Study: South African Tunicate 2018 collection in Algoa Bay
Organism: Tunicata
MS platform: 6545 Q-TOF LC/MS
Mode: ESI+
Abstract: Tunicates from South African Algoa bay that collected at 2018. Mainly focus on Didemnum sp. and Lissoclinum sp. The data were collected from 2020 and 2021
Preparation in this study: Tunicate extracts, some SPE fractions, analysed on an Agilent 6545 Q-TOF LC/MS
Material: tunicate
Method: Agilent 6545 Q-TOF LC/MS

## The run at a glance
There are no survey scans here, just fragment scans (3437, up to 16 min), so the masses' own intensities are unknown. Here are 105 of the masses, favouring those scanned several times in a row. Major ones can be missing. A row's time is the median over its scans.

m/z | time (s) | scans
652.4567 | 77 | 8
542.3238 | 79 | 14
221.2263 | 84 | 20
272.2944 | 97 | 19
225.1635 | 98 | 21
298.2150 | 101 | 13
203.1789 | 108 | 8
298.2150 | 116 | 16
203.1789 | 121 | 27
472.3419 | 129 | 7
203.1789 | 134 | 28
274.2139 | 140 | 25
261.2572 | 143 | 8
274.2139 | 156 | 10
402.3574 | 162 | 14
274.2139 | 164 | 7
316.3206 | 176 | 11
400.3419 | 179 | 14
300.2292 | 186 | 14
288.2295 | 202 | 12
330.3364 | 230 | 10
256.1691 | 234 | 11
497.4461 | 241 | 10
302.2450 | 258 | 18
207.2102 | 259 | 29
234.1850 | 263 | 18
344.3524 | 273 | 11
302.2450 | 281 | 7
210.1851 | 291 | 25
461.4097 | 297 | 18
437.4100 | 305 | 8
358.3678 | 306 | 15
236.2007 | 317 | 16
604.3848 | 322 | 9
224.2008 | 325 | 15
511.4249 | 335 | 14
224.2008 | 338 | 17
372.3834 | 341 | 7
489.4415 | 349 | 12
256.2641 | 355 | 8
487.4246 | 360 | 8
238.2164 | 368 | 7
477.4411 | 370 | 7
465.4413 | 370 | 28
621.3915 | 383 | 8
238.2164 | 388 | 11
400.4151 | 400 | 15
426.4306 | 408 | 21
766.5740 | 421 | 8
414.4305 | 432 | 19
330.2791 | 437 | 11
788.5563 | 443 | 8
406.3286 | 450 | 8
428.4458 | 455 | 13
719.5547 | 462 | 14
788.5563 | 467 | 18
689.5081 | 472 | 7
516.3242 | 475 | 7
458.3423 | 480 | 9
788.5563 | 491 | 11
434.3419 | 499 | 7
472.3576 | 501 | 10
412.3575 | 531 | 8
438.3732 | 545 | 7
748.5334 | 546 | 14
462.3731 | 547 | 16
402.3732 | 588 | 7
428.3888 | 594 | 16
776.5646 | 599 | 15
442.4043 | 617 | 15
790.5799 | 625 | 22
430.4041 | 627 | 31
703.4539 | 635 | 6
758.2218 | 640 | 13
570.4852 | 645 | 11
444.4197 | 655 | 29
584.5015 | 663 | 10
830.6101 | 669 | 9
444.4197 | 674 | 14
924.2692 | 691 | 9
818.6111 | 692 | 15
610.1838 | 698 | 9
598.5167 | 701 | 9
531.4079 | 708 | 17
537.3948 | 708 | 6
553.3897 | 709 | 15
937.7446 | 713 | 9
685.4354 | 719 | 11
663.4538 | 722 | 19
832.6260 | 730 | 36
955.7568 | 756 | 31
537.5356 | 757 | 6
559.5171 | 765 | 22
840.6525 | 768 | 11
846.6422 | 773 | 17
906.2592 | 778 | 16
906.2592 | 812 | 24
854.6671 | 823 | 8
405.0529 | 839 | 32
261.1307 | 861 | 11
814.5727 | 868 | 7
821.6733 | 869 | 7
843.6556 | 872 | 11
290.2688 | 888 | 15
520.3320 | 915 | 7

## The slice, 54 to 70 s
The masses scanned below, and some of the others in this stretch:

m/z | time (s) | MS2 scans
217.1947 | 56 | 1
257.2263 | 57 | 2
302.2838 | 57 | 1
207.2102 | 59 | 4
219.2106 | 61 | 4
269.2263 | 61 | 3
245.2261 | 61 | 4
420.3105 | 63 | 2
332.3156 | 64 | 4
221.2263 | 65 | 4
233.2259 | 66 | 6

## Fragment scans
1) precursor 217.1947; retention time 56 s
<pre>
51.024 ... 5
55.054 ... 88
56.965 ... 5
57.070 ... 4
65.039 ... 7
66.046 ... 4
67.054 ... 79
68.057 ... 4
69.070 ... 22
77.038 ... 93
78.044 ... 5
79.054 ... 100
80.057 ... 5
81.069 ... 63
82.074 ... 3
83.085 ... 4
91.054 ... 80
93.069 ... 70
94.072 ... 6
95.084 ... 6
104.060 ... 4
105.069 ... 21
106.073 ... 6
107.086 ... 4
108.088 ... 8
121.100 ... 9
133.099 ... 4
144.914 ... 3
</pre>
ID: Ion formula C16H25+; adduct and structure open. Confidence 0.96.
Peaks: 105.069 C8H9+ | 93.069 C7H9+ | 91.054 C7H7+ | 81.069 C6H9+ | 79.054 C6H7+ | 77.038 C6H5+ | 69.070 C5H9+ | 67.054 C5H7+ | 65.039 C5H5+ | 57.070 C4H9+ | 55.054 C4H7+

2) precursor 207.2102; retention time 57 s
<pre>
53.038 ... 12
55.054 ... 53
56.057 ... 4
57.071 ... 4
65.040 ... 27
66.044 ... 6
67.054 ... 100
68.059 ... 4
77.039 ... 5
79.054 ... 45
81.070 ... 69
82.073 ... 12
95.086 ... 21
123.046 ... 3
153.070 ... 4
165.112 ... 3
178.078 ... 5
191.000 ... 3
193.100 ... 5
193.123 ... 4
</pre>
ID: Ion formula C15H27+; adduct and structure open. Confidence 1.00.
Peaks: 95.086 C7H11+ | 81.070 C6H9+ | 79.054 C6H7+ | 67.054 C5H7+ | 55.054 C4H7+ | 53.038 C4H5+

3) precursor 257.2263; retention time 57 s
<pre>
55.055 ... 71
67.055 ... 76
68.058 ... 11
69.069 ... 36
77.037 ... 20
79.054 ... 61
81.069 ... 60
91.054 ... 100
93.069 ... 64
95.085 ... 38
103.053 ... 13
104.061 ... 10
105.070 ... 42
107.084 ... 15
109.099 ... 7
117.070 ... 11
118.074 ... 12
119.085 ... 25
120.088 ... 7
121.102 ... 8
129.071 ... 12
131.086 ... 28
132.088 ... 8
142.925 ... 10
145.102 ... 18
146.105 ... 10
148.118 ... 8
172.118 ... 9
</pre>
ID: Ion formula C19H29+; adduct and structure open. Confidence 0.96.
Peaks: 145.102 C11H13+ | 131.086 C10H11+ | 121.102 C9H13+ | 119.085 C9H11+ | 117.070 C9H9+ | 105.070 C8H9+ | 95.085 C7H11+ | 93.069 C7H9+ | 91.054 C7H7+ | 81.069 C6H9+ | 79.054 C6H7+ | 69.069 C5H9+ | 67.055 C5H7+ | 55.055 C4H7+

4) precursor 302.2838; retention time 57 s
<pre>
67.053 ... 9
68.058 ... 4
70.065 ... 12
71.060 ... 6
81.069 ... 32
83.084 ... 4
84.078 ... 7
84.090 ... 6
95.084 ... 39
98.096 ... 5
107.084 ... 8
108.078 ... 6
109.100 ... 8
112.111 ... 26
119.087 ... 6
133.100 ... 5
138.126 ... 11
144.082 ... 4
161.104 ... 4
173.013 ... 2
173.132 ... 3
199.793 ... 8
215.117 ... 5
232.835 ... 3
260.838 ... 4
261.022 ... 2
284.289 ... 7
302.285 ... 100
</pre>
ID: Fragments with one fitting formula: 173.132 C13H17+, 112.111 C7H14N+, 109.100 C8H13+, 98.096 C6H12N+, 71.060 C3H7N2+, 70.065 C4H8N+. Possible markers: 70.065 (proline immonium).

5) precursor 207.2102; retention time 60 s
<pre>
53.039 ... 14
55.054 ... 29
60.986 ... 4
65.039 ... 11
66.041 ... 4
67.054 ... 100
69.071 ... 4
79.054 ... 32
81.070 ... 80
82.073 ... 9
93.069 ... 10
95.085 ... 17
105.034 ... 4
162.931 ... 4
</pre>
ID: Ion formula C15H27+; adduct and structure open. Confidence 1.00.
Peaks: 95.085 C7H11+ | 93.069 C7H9+ | 81.070 C6H9+ | 79.054 C6H7+ | 67.054 C5H7+ | 65.039 C5H5+ | 55.054 C4H7+ | 53.039 C4H5+

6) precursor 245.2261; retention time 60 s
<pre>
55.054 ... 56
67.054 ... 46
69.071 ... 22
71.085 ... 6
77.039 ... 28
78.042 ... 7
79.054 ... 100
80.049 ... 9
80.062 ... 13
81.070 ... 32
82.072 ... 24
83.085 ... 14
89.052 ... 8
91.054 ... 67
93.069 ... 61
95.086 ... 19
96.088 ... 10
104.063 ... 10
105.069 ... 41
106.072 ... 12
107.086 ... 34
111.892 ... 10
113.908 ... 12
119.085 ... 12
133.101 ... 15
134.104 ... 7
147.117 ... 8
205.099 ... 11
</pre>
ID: Ion formula C18H29+; adduct and structure open. Confidence 1.00.
Peaks: 147.117 C11H15+ loss of C7H14 | 133.101 C10H13+ | 119.085 C9H11+ | 107.086 C8H11+ | 105.069 C8H9+ | 104.063 C8H8+• | 95.086 C7H11+ | 93.069 C7H9+ | 91.054 C7H7+ | 83.085 C6H11+ | 81.070 C6H9+ | 79.054 C6H7+ | 77.039 C6H5+ | 71.085 C5H11+ | 69.071 C5H9+ | 67.054 C5H7+ | 55.054 C4H7+

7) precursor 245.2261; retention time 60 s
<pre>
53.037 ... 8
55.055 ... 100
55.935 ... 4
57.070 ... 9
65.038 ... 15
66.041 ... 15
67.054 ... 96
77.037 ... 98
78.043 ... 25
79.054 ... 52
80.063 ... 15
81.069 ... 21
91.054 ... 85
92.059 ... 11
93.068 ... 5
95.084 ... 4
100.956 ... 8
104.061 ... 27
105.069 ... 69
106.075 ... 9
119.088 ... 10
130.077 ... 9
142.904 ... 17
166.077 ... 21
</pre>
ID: Ion formula C18H29+; adduct and structure open. Confidence 0.96.
Peaks: 105.069 C8H9+ | 104.061 C8H8+• | 91.054 C7H7+ | 81.069 C6H9+ | 79.054 C6H7+ | 67.054 C5H7+ | 65.038 C5H5+ | 57.070 C4H9+ | 55.055 C4H7+

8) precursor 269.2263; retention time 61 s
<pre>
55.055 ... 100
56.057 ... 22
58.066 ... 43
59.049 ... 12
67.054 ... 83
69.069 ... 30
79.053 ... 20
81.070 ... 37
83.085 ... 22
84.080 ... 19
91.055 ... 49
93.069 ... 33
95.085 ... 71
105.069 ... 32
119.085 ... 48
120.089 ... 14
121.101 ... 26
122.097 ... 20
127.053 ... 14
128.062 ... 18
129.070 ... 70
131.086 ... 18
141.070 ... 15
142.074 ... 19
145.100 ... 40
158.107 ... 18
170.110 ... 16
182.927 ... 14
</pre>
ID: Fragments with one fitting formula: 141.070 C11H9+, 131.086 C10H11+, 129.070 C10H9+, 121.101 C9H13+, 119.085 C9H11+, 105.069 C8H9+, 95.085 C7H11+, 93.069 C7H9+, 91.055 C7H7+, 83.085 C6H11+, 81.070 C6H9+, 79.053 C6H7+, 69.069 C5H9+, 67.054 C5H7+, 59.049 C3H7O+, 55.055 C4H7+. Possible markers: 91.055 (benzyl or tropylium).

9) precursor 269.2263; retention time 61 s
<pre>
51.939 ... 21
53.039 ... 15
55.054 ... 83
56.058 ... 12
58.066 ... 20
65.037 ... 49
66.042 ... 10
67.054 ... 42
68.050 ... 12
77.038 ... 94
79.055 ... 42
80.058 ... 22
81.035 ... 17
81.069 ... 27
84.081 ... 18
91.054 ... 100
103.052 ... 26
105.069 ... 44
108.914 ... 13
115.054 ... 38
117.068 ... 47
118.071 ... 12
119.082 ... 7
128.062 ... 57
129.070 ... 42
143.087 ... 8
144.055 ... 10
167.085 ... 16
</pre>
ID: Fragments with one fitting formula: 129.070 C10H9+, 115.054 C9H7+, 91.054 C7H7+, 81.069 C6H9+, 79.055 C6H7+, 77.038 C6H5+, 68.050 C4H6N+, 67.054 C5H7+, 58.066 C3H8N+, 55.054 C4H7+, 53.039 C4H5+. Possible markers: 91.054 (benzyl or tropylium).

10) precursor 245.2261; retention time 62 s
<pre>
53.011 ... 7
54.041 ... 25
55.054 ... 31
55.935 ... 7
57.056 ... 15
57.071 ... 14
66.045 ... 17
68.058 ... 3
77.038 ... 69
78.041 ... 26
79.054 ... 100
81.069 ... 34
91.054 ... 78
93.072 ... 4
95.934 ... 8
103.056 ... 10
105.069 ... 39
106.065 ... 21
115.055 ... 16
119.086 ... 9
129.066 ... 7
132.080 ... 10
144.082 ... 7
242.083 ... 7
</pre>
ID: Tentative composition C18H29+. Confidence 0.85.
Peaks: 119.086 C9H11+ | 91.054 C7H7+ | 79.054 C6H7+ | 77.038 C6H5+ | 55.054 C4H7+

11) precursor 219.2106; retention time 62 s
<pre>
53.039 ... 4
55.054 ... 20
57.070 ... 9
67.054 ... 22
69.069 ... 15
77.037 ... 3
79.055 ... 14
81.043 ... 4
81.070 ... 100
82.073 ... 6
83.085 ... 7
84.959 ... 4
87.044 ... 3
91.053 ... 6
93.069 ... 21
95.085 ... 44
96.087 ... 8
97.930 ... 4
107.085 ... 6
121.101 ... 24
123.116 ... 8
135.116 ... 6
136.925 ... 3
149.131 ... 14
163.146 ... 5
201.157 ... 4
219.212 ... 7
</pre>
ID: Ion formula C16H27+; adduct and structure open. Confidence 1.00.
Peaks: 219.212 C16H27+ (precursor) | 135.116 C10H15+ loss of C6H12 | 121.101 C9H13+ loss of C7H14 | 107.085 C8H11+ | 95.085 C7H11+ | 93.069 C7H9+ | 91.053 C7H7+ | 83.085 C6H11+ | 81.070 C6H9+ | 79.055 C6H7+ | 69.069 C5H9+ | 67.054 C5H7+ | 57.070 C4H9+ | 55.054 C4H7+

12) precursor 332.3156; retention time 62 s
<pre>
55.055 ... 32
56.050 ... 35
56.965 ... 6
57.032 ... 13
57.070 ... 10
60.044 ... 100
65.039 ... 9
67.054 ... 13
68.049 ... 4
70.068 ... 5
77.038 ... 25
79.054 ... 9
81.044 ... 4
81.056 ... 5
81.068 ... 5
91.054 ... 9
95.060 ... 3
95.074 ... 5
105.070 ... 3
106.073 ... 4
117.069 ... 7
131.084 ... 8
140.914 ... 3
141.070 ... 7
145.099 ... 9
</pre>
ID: Ion formula C19H42NO3+; adduct and structure open. This scan alone may not settle the call. Confidence 0.92.
Peaks: 91.054 C7H7+ | 79.054 C6H7+ | 77.038 C6H5+ | 67.054 C5H7+ | 65.039 C5H5+ | 60.044 C2H6NO+ | 57.070 C4H9+ | 56.050 C3H6N+ | 55.055 C4H7+

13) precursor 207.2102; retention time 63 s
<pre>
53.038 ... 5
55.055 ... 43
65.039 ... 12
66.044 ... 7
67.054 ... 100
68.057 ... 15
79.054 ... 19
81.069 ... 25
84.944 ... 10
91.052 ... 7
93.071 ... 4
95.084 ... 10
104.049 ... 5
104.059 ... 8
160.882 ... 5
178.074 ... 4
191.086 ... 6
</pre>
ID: Tentative composition C15H27+. This spectrum alone may not be enough to confirm it. Confidence 0.74.
Peaks: 81.069 C6H9+ | 79.054 C6H7+ | 67.054 C5H7+ | 65.039 C5H5+ | 55.055 C4H7+ | 53.038 C4H5+

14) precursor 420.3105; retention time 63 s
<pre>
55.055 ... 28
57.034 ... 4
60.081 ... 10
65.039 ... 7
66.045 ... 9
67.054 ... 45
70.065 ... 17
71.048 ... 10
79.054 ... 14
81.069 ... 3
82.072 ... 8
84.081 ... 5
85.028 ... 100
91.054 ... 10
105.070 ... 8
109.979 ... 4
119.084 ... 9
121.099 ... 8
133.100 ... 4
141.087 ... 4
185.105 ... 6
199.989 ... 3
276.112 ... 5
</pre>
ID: Tentatively the lipid CAR 18:4 (C25H41NO4, [M+H]+). Confidence 0.57.
Peaks: 133.100 C10H13+ | 105.070 C8H9+ | 91.054 C7H7+ | 85.028 C4H5O2+ | 84.081 C5H10N+ | 79.054 C6H7+ | 71.048 C4H7O+ | 70.065 C4H8N+ | 67.054 C5H7+ | 65.039 C5H5+ | 60.081 C3H10N+ | 55.055 C4H7+

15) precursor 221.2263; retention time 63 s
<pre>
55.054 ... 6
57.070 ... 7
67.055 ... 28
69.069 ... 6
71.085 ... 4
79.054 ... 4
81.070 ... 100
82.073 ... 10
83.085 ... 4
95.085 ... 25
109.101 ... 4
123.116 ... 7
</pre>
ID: Ion formula C16H29+; adduct and structure open. Confidence 1.00.
Peaks: 123.116 C9H15+ loss of C7H14 | 95.085 C7H11+ | 83.085 C6H11+ | 81.070 C6H9+ | 79.054 C6H7+ | 67.055 C5H7+ | 57.070 C4H9+ | 55.054 C4H7+

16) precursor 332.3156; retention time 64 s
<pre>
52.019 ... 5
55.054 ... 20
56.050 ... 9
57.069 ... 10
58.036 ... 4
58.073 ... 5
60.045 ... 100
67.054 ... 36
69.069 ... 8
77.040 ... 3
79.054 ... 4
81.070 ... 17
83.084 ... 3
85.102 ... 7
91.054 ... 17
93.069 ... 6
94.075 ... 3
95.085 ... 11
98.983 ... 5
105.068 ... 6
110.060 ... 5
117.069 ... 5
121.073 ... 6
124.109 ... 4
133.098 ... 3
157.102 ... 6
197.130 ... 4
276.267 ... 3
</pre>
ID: Ion formula C19H42NO3+; adduct and structure open. This scan alone may not settle the call. Confidence 0.93.
Peaks: 95.085 C7H11+ | 91.054 C7H7+ | 85.102 C6H13+ | 81.070 C6H9+ | 67.054 C5H7+ | 60.045 C2H6NO+ | 57.069 C4H9+ | 56.050 C3H6N+ | 55.054 C4H7+ | 52.019 C3H2N+

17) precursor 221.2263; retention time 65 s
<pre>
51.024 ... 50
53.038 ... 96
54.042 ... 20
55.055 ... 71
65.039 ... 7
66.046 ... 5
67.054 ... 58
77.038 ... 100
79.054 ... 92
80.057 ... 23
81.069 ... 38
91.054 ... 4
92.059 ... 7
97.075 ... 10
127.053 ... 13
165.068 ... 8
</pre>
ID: Ion formula C16H29+; adduct and structure open. Confidence 0.95.
Peaks: 81.069 C6H9+ | 79.054 C6H7+ | 67.054 C5H7+ | 65.039 C5H5+ | 55.055 C4H7+ | 53.038 C4H5+ | 51.024 C4H3+

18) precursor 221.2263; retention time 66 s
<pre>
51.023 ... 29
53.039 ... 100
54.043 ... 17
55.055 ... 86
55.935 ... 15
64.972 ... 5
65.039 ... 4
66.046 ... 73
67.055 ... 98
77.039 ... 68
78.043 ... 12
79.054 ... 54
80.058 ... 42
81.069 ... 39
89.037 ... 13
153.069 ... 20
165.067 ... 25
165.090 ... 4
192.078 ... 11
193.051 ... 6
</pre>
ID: Ion formula C16H29+; adduct and structure open. Confidence 0.95.
Peaks: 79.054 C6H7+ | 67.055 C5H7+ | 55.055 C4H7+ | 53.039 C4H5+ | 51.023 C4H3+

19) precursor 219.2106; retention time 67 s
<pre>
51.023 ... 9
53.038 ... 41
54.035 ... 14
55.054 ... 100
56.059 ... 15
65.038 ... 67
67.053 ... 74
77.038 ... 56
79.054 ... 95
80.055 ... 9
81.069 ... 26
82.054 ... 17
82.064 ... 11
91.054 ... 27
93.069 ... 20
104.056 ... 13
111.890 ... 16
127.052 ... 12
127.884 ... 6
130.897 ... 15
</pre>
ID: Ion formula C16H27+; adduct and structure open. Confidence 0.99.
Peaks: 93.069 C7H9+ | 91.054 C7H7+ | 81.069 C6H9+ | 79.054 C6H7+ | 77.038 C6H5+ | 67.053 C5H7+ | 65.038 C5H5+ | 55.054 C4H7+ | 53.038 C4H5+ | 51.023 C4H3+

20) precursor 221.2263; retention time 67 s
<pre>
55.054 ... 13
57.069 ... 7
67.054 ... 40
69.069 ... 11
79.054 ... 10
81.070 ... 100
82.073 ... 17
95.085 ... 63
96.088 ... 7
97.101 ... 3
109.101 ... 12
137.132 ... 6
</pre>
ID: Ion formula C16H29+; adduct and structure open. Confidence 1.00.
Peaks: 137.132 C10H17+ loss of C6H12 | 109.101 C8H13+ | 95.085 C7H11+ | 81.070 C6H9+ | 79.054 C6H7+ | 69.069 C5H9+ | 67.054 C5H7+ | 57.069 C4H9+ | 55.054 C4H7+

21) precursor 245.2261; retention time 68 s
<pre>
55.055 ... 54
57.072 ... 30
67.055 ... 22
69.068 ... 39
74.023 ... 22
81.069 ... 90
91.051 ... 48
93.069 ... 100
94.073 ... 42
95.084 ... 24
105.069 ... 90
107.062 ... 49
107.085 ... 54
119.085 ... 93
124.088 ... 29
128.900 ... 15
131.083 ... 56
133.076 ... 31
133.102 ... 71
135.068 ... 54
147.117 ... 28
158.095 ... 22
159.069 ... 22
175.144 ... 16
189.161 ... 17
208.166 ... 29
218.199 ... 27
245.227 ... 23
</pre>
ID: Ion formula C18H29+; adduct and structure open. Confidence 0.98.
Peaks: 245.227 C18H29+ (precursor) | 147.117 C11H15+ loss of C7H14 | 133.102 C10H13+ | 119.085 C9H11+ | 107.085 C8H11+ | 105.069 C8H9+ | 93.069 C7H9+ | 81.069 C6H9+ | 67.055 C5H7+ | 55.055 C4H7+

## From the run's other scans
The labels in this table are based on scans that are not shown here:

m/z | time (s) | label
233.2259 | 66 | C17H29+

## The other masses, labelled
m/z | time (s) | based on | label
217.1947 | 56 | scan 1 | C16H25+
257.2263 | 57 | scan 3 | C19H29+
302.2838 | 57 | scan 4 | unlabelled
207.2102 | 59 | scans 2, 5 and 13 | C15H27+
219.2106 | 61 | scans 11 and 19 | C16H27+
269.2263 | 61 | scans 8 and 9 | unlabelled
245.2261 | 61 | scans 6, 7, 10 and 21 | C18H29+
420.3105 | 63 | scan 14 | tentatively CAR 18:4, C25H41NO4 [M+H]+
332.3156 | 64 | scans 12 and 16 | probably C19H42NO3+
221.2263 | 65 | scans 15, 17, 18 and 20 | C16H29+